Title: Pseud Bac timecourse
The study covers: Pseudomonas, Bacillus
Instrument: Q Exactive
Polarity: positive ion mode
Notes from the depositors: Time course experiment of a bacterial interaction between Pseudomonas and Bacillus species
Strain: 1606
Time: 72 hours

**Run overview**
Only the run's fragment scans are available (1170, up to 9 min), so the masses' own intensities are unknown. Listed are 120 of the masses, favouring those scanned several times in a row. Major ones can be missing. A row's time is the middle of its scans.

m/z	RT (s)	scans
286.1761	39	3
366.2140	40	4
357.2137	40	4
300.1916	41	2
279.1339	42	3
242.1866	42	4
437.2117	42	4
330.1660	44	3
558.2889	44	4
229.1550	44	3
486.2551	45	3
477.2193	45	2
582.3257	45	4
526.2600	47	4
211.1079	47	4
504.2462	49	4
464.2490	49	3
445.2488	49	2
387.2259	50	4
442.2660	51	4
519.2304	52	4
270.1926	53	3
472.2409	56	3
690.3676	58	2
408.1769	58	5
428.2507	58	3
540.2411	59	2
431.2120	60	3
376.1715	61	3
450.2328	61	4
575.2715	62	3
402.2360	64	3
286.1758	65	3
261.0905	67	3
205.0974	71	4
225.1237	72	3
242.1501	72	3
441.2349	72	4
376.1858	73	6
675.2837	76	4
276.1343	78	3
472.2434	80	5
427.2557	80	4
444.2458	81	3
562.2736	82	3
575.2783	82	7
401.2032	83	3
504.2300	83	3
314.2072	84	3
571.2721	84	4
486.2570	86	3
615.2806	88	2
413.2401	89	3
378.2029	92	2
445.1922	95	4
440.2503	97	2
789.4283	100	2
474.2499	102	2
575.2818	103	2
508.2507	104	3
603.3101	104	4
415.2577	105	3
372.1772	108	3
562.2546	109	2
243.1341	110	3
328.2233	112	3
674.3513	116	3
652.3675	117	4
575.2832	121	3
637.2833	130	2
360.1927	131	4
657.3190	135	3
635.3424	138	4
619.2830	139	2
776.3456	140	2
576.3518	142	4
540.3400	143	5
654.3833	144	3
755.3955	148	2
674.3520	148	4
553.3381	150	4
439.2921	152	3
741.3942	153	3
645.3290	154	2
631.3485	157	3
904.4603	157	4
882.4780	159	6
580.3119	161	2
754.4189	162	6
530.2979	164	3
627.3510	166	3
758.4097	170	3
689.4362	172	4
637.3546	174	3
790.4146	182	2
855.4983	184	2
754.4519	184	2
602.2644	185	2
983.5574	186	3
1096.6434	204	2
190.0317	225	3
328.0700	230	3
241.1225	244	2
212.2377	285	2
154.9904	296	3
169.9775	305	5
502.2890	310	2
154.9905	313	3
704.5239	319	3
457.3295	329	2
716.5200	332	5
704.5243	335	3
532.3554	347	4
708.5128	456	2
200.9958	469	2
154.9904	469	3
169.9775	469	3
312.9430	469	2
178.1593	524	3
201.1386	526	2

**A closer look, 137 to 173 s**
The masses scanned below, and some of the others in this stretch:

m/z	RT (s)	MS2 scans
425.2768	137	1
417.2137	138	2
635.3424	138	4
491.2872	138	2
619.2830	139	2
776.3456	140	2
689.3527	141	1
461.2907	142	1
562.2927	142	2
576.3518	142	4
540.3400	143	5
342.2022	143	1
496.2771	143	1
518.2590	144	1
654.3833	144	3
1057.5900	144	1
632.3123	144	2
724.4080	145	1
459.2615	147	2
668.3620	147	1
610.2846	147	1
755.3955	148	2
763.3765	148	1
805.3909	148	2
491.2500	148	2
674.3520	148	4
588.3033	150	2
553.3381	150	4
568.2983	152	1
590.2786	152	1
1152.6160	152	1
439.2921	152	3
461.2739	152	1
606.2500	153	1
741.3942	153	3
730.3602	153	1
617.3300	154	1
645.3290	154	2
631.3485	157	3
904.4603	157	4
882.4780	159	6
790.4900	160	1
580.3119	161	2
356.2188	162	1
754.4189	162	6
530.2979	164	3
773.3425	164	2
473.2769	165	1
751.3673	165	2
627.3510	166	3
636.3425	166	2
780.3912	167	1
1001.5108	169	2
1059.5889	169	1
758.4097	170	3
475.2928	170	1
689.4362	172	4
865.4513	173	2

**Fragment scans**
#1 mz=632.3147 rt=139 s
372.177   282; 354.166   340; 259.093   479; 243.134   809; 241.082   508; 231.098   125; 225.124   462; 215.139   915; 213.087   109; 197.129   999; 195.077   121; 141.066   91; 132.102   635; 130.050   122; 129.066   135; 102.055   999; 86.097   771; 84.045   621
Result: C27H46N5O12+; most likely C27H45N5O12 as [M+H]+. No structure assigned. (p = 0.99). Class: Carboxylic acids and derivatives.
Peaks:
372.177 = C16H26N3O7+
354.166 = C16H24N3O6+
259.093 = C10H15N2O6+
243.134 = C11H19N2O4+
241.082 = C10H13N2O5+
231.098 = C9H15N2O5+
225.124 = C11H17N2O3+
215.139 = C10H19N2O3+
213.087 = C9H13N2O4+
197.129 = C10H17N2O2+
195.077 = C9H11N2O3+
141.066 = C6H9N2O2+
132.102 = C6H14NO2+
130.050 = C5H8NO3+
129.066 = C5H9N2O2+
102.055 = C4H8NO2+
86.097 = C5H12N+
84.045 = C4H6NO+

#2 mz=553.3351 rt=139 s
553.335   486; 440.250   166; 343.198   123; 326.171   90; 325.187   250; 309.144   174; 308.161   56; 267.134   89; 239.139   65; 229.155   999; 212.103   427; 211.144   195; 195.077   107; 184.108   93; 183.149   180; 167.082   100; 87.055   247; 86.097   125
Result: C26H45N6O7+; most likely C26H44N6O7 as [M+H]+. No structure assigned. (p = 0.98).
Peaks:
553.335 = C26H45N6O7+ precursor
440.250 = C20H34N5O6+
343.198 = C15H27N4O5+
326.171 = C15H24N3O5+
325.187 = C15H25N4O4+
309.144 = C15H21N2O5+
308.161 = C15H22N3O4+
267.134 = C13H19N2O4+
239.139 = C12H19N2O3+
229.155 = C11H21N2O3+
212.103 = C9H14N3O3+
211.144 = C11H19N2O2+
195.077 = C9H11N2O3+
184.108 = C8H14N3O2+
183.149 = C10H19N2O+
167.082 = C8H11N2O2+
87.055 = C3H7N2O+
86.097 = C5H12N+

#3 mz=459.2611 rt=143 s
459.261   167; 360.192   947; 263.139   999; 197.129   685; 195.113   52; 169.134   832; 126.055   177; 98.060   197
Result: C24H35N4O5+; most likely C24H34N4O5 as [M+H]+. No structure assigned. (p = 1.00). Class: Polypeptides.
Peaks:
459.261 = C24H35N4O5+ precursor
360.192 = C19H26N3O4+ (loss of C5H9NO)
263.139 = C14H19N2O3+
197.129 = C10H17N2O2+
195.113 = C10H15N2O2+
169.134 = C9H17N2O+
126.055 = C6H8NO2+
98.060 = C5H8NO+
Structure candidates for C24H34N4O5 [M+H]+, most likely first:
CC(C)C(N)C(=O)N1CCCC1C(=O)N1CCCC1C(=O)NC(Cc1ccccc1)C(=O)O (in silico): 0.21
none of these: 0.79

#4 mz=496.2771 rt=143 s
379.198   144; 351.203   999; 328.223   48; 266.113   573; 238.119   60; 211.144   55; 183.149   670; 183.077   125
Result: C23H38N5O7+; most likely C23H37N5O7 as [M+H]+. No structure assigned. (p = 0.98). Class: Polypeptides.
Peaks:
379.198 = C18H27N4O5+
351.203 = C17H27N4O4+
328.223 = C16H30N3O4+
266.113 = C12H16N3O4+
238.119 = C11H16N3O3+
211.144 = C11H19N2O2+
183.149 = C10H19N2O+
183.077 = C8H11N2O3+
Structure candidates for C23H37N5O7 [M+H]+, most likely first:
CCC(C)C(NC(=O)C1CCCN1C(=O)CNC(=O)C1CCC(=O)N1)C(=O)NC(C(=O)O)C(C)C (in silico): 0.15
CC(C)CC(NC(=O)C1CCCN1C(=O)CNC(=O)C1CCC(=O)N1)C(=O)NC(C(=O)O)C(C)C (in silico): 0.04
none of these: 0.81

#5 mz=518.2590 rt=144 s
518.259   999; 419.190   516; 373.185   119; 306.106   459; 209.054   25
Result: Appears at about the same time as scan 4, and together they fit one molecule, C23H37N5O7, as [M+H]+ there and [M+Na]+ here. That would make the ion C23H37N5NaO7+.
Peaks:
518.259 = C23H37N5NaO7+ precursor
419.190 = C18H28N4NaO6+ (loss of C5H9NO)
373.185 = C17H26N4NaO4+
209.054 = C7H10N2NaO4+
Structure candidates for C23H37N5O7 [M+Na]+, most likely first:
CCC(C)C(NC(=O)C1CCCN1C(=O)CNC(=O)C1CCC(=O)N1)C(=O)NC(C(=O)O)C(C)C (in silico): 0.15
CC(C)CC(NC(=O)C1CCCN1C(=O)CNC(=O)C1CCC(=O)N1)C(=O)NC(C(=O)O)C(C)C (in silico): 0.07
none of these: 0.78

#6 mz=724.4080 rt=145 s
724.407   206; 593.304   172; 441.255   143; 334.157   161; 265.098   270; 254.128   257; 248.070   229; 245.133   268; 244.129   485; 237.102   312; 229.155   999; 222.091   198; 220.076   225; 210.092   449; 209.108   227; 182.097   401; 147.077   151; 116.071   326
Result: Fragments with one fitting formula: 147.077 C5H11N2O3+, 116.071 C5H10NO2+. No formula scored well. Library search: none.

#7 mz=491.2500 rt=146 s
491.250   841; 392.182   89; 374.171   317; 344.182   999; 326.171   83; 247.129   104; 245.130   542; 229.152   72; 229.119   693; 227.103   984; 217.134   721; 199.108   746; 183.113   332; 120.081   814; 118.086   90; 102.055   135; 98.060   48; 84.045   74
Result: C24H35N4O7+; most likely C24H34N4O7 as [M+H]+. No structure assigned. (p = 1.00). Class: Polypeptides.
Peaks:
491.250 = C24H35N4O7+ precursor
392.182 = C19H26N3O6+ (loss of C5H9NO)
374.171 = C19H24N3O5+
344.182 = C15H26N3O6+
326.171 = C15H24N3O5+
247.129 = C10H19N2O5+
229.119 = C10H17N2O4+
227.103 = C10H15N2O4+
217.134 = C13H17N2O+
199.108 = C9H15N2O3+
183.113 = C9H15N2O2+
120.081 = C8H10N+
118.086 = C5H12NO2+
102.055 = C4H8NO2+
98.060 = C5H8NO+
84.045 = C4H6NO+
Structure candidates for C24H34N4O7 [M+H]+, most likely first:
CC(C)C(NC(=O)C(CCC(=O)O)NC(=O)C1CCCN1C(=O)C(N)Cc1ccccc1)C(=O)O (in silico): 0.23
none of these: 0.77

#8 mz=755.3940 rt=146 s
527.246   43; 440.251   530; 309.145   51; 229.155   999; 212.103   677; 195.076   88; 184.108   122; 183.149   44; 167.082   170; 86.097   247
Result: C33H55N8O12+; most likely C33H54N8O12 as [M+H]+. No structure assigned. (p = 0.98).
Peaks:
527.246 = C22H35N6O9+
229.155 = C11H21N2O3+
212.103 = C9H14N3O3+
195.076 = C9H11N2O3+
184.108 = C8H14N3O2+
183.149 = C10H19N2O+
167.082 = C8H11N2O2+
86.097 = C5H12N+

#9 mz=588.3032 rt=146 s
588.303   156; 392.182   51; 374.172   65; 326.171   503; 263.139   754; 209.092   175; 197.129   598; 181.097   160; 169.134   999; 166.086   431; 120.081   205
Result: Likely CC(C)C(NC(=O)C1CCCN1)C(=O)NC(CCC(=O)O)C(=O)N1CCCC1C(=O)NC(Cc1ccccc1)C(=O)O or a close isomer (C29H41N5O8, [M+H]+). (p = 0.80). Class: Polypeptides.
Peaks:
588.303 = C29H42N5O8+ precursor
392.182 = C19H26N3O6+
374.172 = C19H24N3O5+
326.171 = C15H24N3O5+
263.139 = C14H19N2O3+
209.092 = C10H13N2O3+
197.129 = C10H17N2O2+
181.097 = C9H13N2O2+
169.134 = C9H17N2O+
166.086 = C9H12NO2+
120.081 = C8H10N+

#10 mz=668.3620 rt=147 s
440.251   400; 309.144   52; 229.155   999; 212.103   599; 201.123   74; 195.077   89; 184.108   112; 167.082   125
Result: C30H50N7O10+; most likely C30H49N7O10 as [M+H]+. No structure assigned. (p = 0.98). Class: Peptidomimetics.
Peaks:
309.144 = C15H21N2O5+
229.155 = C11H21N2O3+
212.103 = C9H14N3O3+
201.123 = C9H17N2O3+
195.077 = C9H11N2O3+
184.108 = C8H14N3O2+
167.082 = C8H11N2O2+

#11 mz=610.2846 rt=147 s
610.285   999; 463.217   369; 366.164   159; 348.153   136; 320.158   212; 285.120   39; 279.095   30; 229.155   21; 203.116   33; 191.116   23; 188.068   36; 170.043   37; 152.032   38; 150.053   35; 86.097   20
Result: Elutes with scan 9, and together they fit one molecule, C29H41N5O8, as [M+H]+ there and [M+Na]+ here. The ion is then C29H41N5NaO8+.
Peaks:
610.285 = C29H41N5NaO8+ precursor
366.164 = C15H25N3NaO6+
285.120 = C11H17N4O5+
279.095 = C11H16N2NaO5+
229.155 = C11H21N2O3+
203.116 = C10H16N2NaO+
191.116 = C9H16N2NaO+
188.068 = C9H11NNaO2+
170.043 = C5H9NNaO4+
152.032 = C5H7NNaO3+
150.053 = C6H9NNaO2+
86.097 = C5H12N+
Structure candidates for C29H41N5O8 [M+Na]+, most likely first:
CC(C)C(NC(=O)C1CCCN1)C(=O)NC(CCC(=O)O)C(=O)N1CCCC1C(=O)NC(Cc1ccccc1)C(=O)O: 0.25
CC(C)C(N)C(=O)N1CCCC1C(=O)NC(CCC(=O)O)C(=O)N1CCCC1C(=O)NC(Cc1ccccc1)C(=O)O (in silico): 0.06
none of these: 0.69

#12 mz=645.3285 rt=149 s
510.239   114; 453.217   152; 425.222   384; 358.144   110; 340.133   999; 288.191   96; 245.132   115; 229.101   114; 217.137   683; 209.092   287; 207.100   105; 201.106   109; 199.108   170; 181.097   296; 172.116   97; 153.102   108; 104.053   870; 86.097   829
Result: C28H49N6O9S+; most likely C28H48N6O9S as [M+H]+. No structure assigned. (p = 0.94). Class: Polypeptides.
Peaks:
510.239 = C23H36N5O6S+
358.144 = C15H24N3O5S+
288.191 = C13H26N3O4+
217.137 = C10H21N2OS+
209.092 = C10H13N2O3+
207.100 = C10H13N3O2+•
201.106 = C9H17N2OS+
199.108 = C9H15N2O3+
181.097 = C9H13N2O2+
172.116 = C9H18NS+
153.102 = C8H13N2O+
104.053 = C4H10NS+
86.097 = C5H12N+

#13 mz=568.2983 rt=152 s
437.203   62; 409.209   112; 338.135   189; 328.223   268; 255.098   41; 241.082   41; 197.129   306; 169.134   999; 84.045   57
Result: C26H42N5O9+; most likely C26H41N5O9 as [M+H]+. No structure assigned. (p = 0.98). Class: Polypeptides.
Peaks:
437.203 = C20H29N4O7+
409.209 = C19H29N4O6+
338.135 = C15H20N3O6+
328.223 = C16H30N3O4+
255.098 = C11H15N2O5+
241.082 = C10H13N2O5+
197.129 = C10H17N2O2+
169.134 = C9H17N2O+
84.045 = C4H6NO+
Structure candidates for C26H41N5O9 [M+H]+, most likely first:
CC(C)CC(NC(=O)C(NC(=O)C1CCCN1C(=O)C(CCC(=O)O)NC(=O)C1CCC(=O)N1)C(C)C)C(=O)O (in silico): 0.08
CCC(C)C(NC(=O)C(NC(=O)C1CCCN1C(=O)C(CCC(=O)O)NC(=O)C1CCC(=O)N1)C(C)C)C(=O)O (in silico): 0.03
none of these: 0.89

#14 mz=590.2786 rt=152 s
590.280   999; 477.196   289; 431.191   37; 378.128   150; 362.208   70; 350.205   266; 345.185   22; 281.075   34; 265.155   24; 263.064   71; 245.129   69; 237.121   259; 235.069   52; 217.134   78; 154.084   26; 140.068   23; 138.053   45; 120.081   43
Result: Appears at about the same time as scan 13, and the two masses fit one molecule, C26H41N5O9, as [M+H]+ there and [M+Na]+ here. The ion is then C26H41N5NaO9+.
Peaks:
590.280 = C26H41N5NaO9+ precursor
477.196 = C20H30N4NaO8+
431.191 = C19H28N4NaO6+
350.205 = C16H29N3NaO4+
281.075 = C10H14N2NaO6+
265.155 = C14H21N2O3+
263.064 = C10H12N2NaO5+
245.129 = C14H17N2O2+
237.121 = C10H18N2NaO3+
235.069 = C9H12N2NaO4+
217.134 = C13H17N2O+
154.084 = C6H13NNaO2+
140.068 = C5H11NNaO2+
138.053 = C5H9NNaO2+
120.081 = C8H10N+

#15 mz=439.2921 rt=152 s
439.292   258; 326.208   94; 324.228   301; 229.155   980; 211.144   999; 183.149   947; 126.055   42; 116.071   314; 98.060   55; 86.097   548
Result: C22H39N4O5+; most likely C22H38N4O5 as [M+H]+. No structure assigned. (p = 1.00). Class: Polypeptides.
Peaks:
439.292 = C22H39N4O5+ precursor
326.208 = C16H28N3O4+
324.228 = C17H30N3O3+
229.155 = C11H21N2O3+
211.144 = C11H19N2O2+
183.149 = C10H19N2O+
126.055 = C6H8NO2+
116.071 = C5H10NO2+
98.060 = C5H8NO+
86.097 = C5H12N+
Structure candidates for C22H38N4O5 [M+H]+, most likely first:
CC(C)CC(N)C(=O)N1CCCC1C(=O)NC(CC(C)C)C(=O)N1CCCC1C(=O)O (in silico): 0.07
CCC(C)C(N)C(=O)N1CCCC1C(=O)NC(CC(C)C)C(=O)N1CCCC1C(=O)O (in silico): 0.04
CCC(C)C(NC(=O)C1CCCN1C(=O)C(N)CC(C)C)C(=O)N1CCCC1C(=O)O (in silico): 0.03
none of these: 0.86

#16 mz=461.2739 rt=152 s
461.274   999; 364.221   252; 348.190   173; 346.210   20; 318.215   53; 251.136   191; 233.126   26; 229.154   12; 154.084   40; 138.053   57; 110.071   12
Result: Appears at about the same time as scan 15, and the two masses fit one molecule, C22H38N4O5, as [M+H]+ there and [M+Na]+ here. So this ion is probably C22H38N4NaO5+.
Peaks:
461.274 = C22H38N4NaO5+ precursor
364.221 = C17H31N3NaO4+ (loss of C5H7NO)
348.190 = C16H27N3NaO4+
346.210 = C17H29N3NaO3+
318.215 = C16H29N3NaO2+
233.126 = C11H18N2NaO2+
229.154 = C11H21N2O3+
154.084 = C6H13NNaO2+
138.053 = C5H9NNaO2+
110.071 = C5H8N3+
Structure candidates for C22H38N4O5 [M+Na]+, most likely first:
CC(C)CC(N)C(=O)N1CCCC1C(=O)NC(CC(C)C)C(=O)N1CCCC1C(=O)O (in silico): 0.07
CCC(C)C(NC(=O)C1CCCN1C(=O)C(N)CC(C)C)C(=O)N1CCCC1C(=O)O (in silico): 0.05
CCC(C)C(N)C(=O)N1CCCC1C(=O)NC(CC(C)C)C(=O)N1CCCC1C(=O)O (in silico): 0.03
none of these: 0.85

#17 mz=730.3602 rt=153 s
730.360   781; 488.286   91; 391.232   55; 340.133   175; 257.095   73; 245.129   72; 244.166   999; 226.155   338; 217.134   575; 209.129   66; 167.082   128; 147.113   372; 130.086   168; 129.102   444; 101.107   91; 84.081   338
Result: C35H52N7O8S+; most likely C35H51N7O8S as [M+H]+. No structure assigned. (p = 0.96). Class: Carboxylic acids and derivatives.
Peaks:
730.360 = C35H52N7O8S+ precursor
245.129 = C14H17N2O2+
244.166 = C11H22N3O3+
226.155 = C11H20N3O2+
217.134 = C13H17N2O+
209.129 = C11H17N2O2+
167.082 = C8H11N2O2+
147.113 = C6H15N2O2+
130.086 = C6H12NO2+
129.102 = C6H13N2O+
101.107 = C5H13N2+
84.081 = C5H10N+

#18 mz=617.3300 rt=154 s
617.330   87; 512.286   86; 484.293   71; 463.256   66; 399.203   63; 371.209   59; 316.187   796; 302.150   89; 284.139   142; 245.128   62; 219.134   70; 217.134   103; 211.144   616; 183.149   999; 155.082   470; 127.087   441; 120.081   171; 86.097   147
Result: C30H45N6O8+; most likely C30H44N6O8 as [M+H]+. No structure assigned. (p = 0.98). Class: Polypeptides.
Peaks:
617.330 = C30H45N6O8+ precursor
512.286 = C27H38N5O5+
463.256 = C23H35N4O6+
371.209 = C20H27N4O3+
316.187 = C14H26N3O5+
302.150 = C16H20N3O3+
284.139 = C16H18N3O2+
245.128 = C14H17N2O2+
219.134 = C9H19N2O4+
217.134 = C13H17N2O+
211.144 = C11H19N2O2+
183.149 = C10H19N2O+
155.082 = C7H11N2O2+
127.087 = C6H11N2O+
120.081 = C8H10N+
86.097 = C5H12N+
Structure candidates for C30H44N6O8 [M+H]+, most likely first:
CC(C)CC(NC(=O)C1CCCN1C(=O)C(Cc1ccccc1)NC(=O)C1CCCN1C(=O)CN)C(=O)NC(CO)C(=O)O (in silico): 0.08
CCC(C)C(NC(=O)C1CCCN1C(=O)C(Cc1ccccc1)NC(=O)C1CCCN1C(=O)CN)C(=O)NC(CO)C(=O)O (in silico): 0.08
none of these: 0.84

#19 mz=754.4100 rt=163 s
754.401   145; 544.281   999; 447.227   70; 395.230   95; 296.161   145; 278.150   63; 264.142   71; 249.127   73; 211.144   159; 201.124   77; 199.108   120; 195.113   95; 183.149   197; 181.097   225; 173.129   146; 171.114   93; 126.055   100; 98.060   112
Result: Fragments with one fitting formula: 126.055 C6H8NO2+, 98.060 C5H8NO+. No formula scored well. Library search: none.

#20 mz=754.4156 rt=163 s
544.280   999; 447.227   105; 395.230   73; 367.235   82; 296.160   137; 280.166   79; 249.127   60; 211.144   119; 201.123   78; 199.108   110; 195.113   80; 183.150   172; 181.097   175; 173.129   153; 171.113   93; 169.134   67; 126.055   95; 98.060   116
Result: C35H60N7O9S+; most likely C35H59N7O9S as [M+H]+. No structure assigned. (p = 0.78).
Peaks:
447.227 = C19H35N4O6S+
395.230 = C19H31N4O5+
367.235 = C18H31N4O4+
296.160 = C14H22N3O4+
280.166 = C14H22N3O3+
211.144 = C11H19N2O2+
201.123 = C9H17N2O3+
199.108 = C9H15N2O3+
195.113 = C10H15N2O2+
183.150 = C10H19N2O+
181.097 = C9H13N2O2+
173.129 = C8H17N2O2+
171.113 = C8H15N2O2+
169.134 = C9H17N2O+
126.055 = C6H8NO2+
98.060 = C5H8NO+
Structure candidates for C35H59N7O9S [M+H]+, most likely first:
CCC(C)C(NC(=O)C1CCCN1)C(=O)N1CCCC1C(=O)N1CCCC1C(=O)NC(C(=O)NC(C(=O)NC(CCSC)C(=O)O)C(C)C)C(C)O (in silico): 0.11
none of these: 0.89

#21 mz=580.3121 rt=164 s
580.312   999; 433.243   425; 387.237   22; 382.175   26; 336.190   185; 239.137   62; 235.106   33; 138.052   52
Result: Likely CC(C)C(N)C(=O)NC(C(=O)N1CCCC1C(=O)N1CCCC1C(=O)NC(Cc1ccccc1)C(=O)O)C(C)C or a close isomer (C29H43N5O6, [M+Na]+). (p = 0.78). Class: Polypeptides.
Peaks:
580.312 = C29H43N5NaO6+ precursor
387.237 = C19H32N4NaO3+
336.190 = C15H27N3NaO4+
239.137 = C10H20N2NaO3+
235.106 = C10H16N2NaO3+
138.052 = C5H9NNaO2+

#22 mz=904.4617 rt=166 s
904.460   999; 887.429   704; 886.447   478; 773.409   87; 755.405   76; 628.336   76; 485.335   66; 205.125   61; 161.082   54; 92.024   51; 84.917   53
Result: Tentative composition C42H66N9O11S+. A better scan would help confirm this. (p = 0.73).
Peaks:
904.460 = C42H66N9O11S+ precursor
886.447 = C42H64N9O10S+ (loss of H2O)
92.024 = C4H2N3+

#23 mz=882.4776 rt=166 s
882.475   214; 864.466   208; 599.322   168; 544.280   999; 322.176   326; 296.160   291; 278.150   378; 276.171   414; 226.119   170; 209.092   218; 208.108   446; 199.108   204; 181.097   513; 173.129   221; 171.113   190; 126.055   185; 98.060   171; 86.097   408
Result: Neutral losses: H2O to 864.466. Fragments with one fitting formula: 173.129 C8H17N2O2+, 171.113 C8H15N2O2+, 126.055 C6H8NO2+, 98.060 C5H8NO+, 86.097 C5H12N+. Often a marker: 86.097 (leucine or isoleucine immonium); isomers are possible. No formula scored well. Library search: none.

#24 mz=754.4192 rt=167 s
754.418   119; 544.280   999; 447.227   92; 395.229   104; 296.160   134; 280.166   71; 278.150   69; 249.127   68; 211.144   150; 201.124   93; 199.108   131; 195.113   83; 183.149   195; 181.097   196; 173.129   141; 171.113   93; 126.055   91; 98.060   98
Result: C35H60N7O9S+; most likely C35H59N7O9S as [M+H]+. No structure assigned. (p = 0.79).
Peaks:
754.418 = C35H60N7O9S+ precursor
447.227 = C19H35N4O6S+
296.160 = C14H22N3O4+
280.166 = C14H22N3O3+
278.150 = C14H20N3O3+
211.144 = C11H19N2O2+
201.124 = C9H17N2O3+
199.108 = C9H15N2O3+
195.113 = C10H15N2O2+
183.149 = C10H19N2O+
181.097 = C9H13N2O2+
173.129 = C8H17N2O2+
171.113 = C8H15N2O2+
126.055 = C6H8NO2+
98.060 = C5H8NO+
Structure candidates for C35H59N7O9S [M+H]+, most likely first:
CCC(C)C(NC(=O)C1CCCN1)C(=O)N1CCCC1C(=O)N1CCCC1C(=O)NC(C(=O)NC(C(=O)NC(CCSC)C(=O)O)C(C)C)C(C)O (in silico): 0.11
none of these: 0.89

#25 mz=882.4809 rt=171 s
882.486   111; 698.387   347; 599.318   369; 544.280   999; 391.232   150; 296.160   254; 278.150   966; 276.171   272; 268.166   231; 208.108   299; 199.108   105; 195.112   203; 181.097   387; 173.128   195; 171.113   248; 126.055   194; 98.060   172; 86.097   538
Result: Fragments with one fitting formula: 171.113 C8H15N2O2+, 126.055 C6H8NO2+, 98.060 C5H8NO+, 86.097 C5H12N+. Often a marker: 86.097 (leucine or isoleucine immonium); isomers are possible. No formula scored well. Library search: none.

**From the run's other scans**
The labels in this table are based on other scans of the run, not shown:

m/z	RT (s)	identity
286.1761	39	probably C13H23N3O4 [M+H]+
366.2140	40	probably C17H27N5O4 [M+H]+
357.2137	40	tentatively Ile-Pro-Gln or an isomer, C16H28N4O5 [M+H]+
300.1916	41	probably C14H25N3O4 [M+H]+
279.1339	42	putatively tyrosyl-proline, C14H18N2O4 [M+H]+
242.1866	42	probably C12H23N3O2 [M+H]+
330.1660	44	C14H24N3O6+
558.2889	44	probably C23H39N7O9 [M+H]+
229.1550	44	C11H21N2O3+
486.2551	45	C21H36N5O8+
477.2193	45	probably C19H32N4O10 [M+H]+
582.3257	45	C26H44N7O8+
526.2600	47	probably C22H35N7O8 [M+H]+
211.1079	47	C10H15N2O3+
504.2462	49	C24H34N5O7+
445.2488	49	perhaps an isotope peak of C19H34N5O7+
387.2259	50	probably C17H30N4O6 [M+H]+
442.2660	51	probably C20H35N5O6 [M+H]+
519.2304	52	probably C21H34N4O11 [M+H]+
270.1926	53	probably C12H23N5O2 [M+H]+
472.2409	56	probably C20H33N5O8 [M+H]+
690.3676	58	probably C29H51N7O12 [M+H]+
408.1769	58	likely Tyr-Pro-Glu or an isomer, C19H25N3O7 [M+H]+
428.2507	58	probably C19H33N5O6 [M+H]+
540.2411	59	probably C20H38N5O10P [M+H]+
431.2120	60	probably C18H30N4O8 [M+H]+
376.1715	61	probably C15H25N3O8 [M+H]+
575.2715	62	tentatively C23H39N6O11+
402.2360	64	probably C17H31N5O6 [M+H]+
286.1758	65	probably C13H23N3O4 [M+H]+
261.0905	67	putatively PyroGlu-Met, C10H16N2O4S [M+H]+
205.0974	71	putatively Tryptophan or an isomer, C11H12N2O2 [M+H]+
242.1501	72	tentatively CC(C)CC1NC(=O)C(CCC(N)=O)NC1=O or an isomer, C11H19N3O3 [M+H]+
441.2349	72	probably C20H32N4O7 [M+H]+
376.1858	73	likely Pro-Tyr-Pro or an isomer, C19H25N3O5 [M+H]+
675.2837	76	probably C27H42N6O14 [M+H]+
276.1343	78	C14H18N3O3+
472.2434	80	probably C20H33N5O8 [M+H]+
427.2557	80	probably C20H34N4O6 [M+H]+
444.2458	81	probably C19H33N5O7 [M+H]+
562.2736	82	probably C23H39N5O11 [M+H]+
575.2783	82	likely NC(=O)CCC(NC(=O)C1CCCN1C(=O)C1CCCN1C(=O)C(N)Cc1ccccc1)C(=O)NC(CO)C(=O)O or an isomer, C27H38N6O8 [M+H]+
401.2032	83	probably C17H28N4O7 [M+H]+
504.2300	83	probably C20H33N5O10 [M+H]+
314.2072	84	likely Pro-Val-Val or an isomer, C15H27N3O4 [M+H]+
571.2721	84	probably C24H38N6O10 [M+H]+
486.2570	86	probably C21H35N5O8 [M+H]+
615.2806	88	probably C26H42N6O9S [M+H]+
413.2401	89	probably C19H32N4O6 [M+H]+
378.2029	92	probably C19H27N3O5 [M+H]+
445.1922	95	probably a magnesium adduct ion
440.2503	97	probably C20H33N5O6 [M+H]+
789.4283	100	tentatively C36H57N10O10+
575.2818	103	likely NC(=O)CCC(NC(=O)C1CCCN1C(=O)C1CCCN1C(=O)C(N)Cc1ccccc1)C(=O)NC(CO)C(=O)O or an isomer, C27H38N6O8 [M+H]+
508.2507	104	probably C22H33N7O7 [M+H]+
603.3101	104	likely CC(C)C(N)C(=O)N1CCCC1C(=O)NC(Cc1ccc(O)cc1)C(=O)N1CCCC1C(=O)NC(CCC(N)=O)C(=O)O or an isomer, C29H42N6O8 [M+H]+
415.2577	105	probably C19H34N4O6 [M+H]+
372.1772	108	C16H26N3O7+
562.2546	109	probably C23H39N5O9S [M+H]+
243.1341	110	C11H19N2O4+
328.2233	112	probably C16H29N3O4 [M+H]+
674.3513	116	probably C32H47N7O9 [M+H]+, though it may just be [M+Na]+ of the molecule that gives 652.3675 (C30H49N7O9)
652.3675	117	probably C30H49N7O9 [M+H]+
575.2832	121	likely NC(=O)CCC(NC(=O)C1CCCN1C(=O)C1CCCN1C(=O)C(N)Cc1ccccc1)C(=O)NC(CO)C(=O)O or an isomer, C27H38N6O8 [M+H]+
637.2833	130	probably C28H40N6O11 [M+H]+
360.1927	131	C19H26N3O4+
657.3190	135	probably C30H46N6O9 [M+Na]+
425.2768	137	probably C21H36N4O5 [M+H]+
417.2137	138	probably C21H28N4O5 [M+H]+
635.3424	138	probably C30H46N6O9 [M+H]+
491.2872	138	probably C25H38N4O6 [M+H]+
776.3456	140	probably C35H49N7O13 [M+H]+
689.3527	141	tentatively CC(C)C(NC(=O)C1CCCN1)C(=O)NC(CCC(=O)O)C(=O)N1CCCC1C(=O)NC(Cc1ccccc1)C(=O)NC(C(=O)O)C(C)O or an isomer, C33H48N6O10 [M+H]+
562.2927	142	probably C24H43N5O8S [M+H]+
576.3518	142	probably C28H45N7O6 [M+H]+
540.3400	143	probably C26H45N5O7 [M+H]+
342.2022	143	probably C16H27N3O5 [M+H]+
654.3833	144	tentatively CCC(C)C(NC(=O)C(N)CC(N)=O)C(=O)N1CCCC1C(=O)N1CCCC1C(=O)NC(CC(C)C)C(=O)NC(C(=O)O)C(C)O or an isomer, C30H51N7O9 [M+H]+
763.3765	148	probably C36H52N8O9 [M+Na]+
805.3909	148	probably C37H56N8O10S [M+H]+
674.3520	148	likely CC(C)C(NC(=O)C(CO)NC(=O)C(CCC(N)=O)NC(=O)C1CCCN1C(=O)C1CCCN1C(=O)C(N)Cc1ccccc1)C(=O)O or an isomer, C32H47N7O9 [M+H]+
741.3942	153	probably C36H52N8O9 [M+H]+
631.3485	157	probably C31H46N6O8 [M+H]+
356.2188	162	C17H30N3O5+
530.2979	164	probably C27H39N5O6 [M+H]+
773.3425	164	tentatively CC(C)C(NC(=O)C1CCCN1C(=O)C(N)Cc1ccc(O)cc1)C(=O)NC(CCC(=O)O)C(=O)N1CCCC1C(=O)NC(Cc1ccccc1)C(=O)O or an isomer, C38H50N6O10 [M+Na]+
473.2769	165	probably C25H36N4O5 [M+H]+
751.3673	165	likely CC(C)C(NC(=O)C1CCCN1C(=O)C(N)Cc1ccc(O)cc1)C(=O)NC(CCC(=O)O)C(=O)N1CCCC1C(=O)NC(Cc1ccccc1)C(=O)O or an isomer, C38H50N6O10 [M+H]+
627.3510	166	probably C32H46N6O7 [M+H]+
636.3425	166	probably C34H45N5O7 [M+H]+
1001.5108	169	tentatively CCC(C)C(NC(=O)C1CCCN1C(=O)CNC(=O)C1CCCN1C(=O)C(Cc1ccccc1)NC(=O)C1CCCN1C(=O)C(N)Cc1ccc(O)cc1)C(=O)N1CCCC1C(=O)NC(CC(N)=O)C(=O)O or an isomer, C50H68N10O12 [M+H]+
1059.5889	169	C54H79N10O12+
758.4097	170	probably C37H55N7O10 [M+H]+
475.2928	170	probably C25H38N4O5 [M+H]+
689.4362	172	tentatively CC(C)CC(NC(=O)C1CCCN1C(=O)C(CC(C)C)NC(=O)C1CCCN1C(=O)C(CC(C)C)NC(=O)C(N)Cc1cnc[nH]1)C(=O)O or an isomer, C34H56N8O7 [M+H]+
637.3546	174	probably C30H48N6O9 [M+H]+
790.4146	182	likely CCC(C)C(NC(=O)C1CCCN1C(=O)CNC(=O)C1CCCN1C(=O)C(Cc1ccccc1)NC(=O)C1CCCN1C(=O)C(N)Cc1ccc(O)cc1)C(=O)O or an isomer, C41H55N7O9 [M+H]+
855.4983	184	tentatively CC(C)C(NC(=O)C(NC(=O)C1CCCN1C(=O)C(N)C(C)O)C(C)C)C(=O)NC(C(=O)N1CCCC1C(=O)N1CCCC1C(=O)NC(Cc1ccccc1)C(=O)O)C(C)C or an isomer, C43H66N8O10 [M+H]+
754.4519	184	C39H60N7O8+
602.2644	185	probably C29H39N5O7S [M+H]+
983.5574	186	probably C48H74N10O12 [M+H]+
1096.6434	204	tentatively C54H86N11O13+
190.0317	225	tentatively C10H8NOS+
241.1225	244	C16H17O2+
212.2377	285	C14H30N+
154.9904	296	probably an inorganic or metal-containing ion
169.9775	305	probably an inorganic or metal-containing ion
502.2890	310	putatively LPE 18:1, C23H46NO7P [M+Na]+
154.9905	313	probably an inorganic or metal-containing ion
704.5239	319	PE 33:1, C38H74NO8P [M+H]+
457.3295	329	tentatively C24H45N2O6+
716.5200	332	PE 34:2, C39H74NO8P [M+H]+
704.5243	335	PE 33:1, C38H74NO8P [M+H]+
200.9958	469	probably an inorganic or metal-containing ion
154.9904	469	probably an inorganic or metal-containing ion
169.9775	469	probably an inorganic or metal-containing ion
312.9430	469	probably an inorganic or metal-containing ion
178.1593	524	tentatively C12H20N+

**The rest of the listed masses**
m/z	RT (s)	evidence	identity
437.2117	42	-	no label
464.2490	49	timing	probably [M+Na]+ of the molecule that gives 442.2660 (C20H35N5O6)
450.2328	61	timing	probably [M+Na]+ of the molecule that gives 428.2507 (C19H33N5O6)
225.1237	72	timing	probably [M+H-NH3]+ of the molecule that gives 242.1501 (tentatively CC(C)CC1NC(=O)C(CCC(N)=O)NC1=O or an isomer)
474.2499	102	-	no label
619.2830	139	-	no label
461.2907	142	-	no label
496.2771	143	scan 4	probably C23H37N5O7 [M+H]+
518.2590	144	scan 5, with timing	probably [M+Na]+ of the molecule that gives 496.2771 (C23H37N5O7)
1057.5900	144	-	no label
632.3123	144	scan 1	probably C27H45N5O12 [M+H]+
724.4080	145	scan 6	no label
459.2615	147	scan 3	probably C24H34N4O5 [M+H]+
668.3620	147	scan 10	probably C30H49N7O10 [M+H]+
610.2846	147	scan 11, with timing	probably [M+Na]+ of the molecule that gives 588.3033 (C29H41N5O8)
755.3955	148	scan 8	probably C33H54N8O12 [M+H]+
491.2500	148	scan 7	probably C24H34N4O7 [M+H]+
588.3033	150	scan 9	likely CC(C)C(NC(=O)C1CCCN1)C(=O)NC(CCC(=O)O)C(=O)N1CCCC1C(=O)NC(Cc1ccccc1)C(=O)O or an isomer, C29H41N5O8 [M+H]+
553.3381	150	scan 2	probably C26H44N6O7 [M+H]+
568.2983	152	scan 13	probably C26H41N5O9 [M+H]+
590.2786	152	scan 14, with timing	probably [M+Na]+ of the molecule that gives 568.2983 (C26H41N5O9)
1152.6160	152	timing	probably [2M+NH4]+ of the molecule that gives 568.2983 (C26H41N5O9)
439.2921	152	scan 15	probably C22H38N4O5 [M+H]+
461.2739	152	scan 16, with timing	probably [M+Na]+ of the molecule that gives 439.2921 (C22H38N4O5)
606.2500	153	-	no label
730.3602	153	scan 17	probably C35H51N7O8S [M+H]+
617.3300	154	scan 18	probably C30H44N6O8 [M+H]+
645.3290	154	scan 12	probably C28H48N6O9S [M+H]+
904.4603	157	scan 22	tentatively C42H66N9O11S+
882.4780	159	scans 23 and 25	no label
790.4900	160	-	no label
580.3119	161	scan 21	likely CC(C)C(N)C(=O)NC(C(=O)N1CCCC1C(=O)N1CCCC1C(=O)NC(Cc1ccccc1)C(=O)O)C(C)C or an isomer, C29H43N5O6 [M+Na]+
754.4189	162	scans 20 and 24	probably C35H59N7O9S [M+H]+
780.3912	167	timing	probably [M+Na]+ of the molecule that gives 758.4097 (C37H55N7O10)
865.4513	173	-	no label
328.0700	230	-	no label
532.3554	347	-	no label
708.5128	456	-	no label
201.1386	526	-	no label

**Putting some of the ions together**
- At 51 s, 2 masses probably come from one molecule, C20H35N5O6: 442.2660 [M+H]+ and 464.2490 [M+Na]+.
- At 58 s, 2 masses probably come from one molecule, C19H33N5O6: 428.2507 [M+H]+ and 450.2328 [M+Na]+.
- At 72 s, 2 masses probably come from one molecule, tentatively CC(C)CC1NC(=O)C(CCC(N)=O)NC1=O or an isomer (C11H19N3O3): 242.1501 [M+H]+ and 225.1237 [M+H-NH3]+.
- At 143 s, 2 masses probably come from one molecule, C23H37N5O7: 496.2771 [M+H]+ and 518.2590 [M+Na]+.
- At 150 s, 2 masses probably come from one molecule, likely CC(C)C(NC(=O)C1CCCN1)C(=O)NC(CCC(=O)O)C(=O)N1CCCC1C(=O)NC(Cc1ccccc1)C(=O)O or an isomer (C29H41N5O8): 588.3033 [M+H]+ and 610.2846 [M+Na]+.
- At 152 s, 3 masses probably come from one molecule, C26H41N5O9: 568.2983 [M+H]+, 590.2786 [M+Na]+ and 1152.6160 [2M+NH4]+.
- At 152 s, 2 masses probably come from one molecule, C22H38N4O5: 439.2921 [M+H]+ and 461.2739 [M+Na]+.
- At 170 s, 2 masses probably come from one molecule, C37H55N7O10: 758.4097 [M+H]+ and 780.3912 [M+Na]+.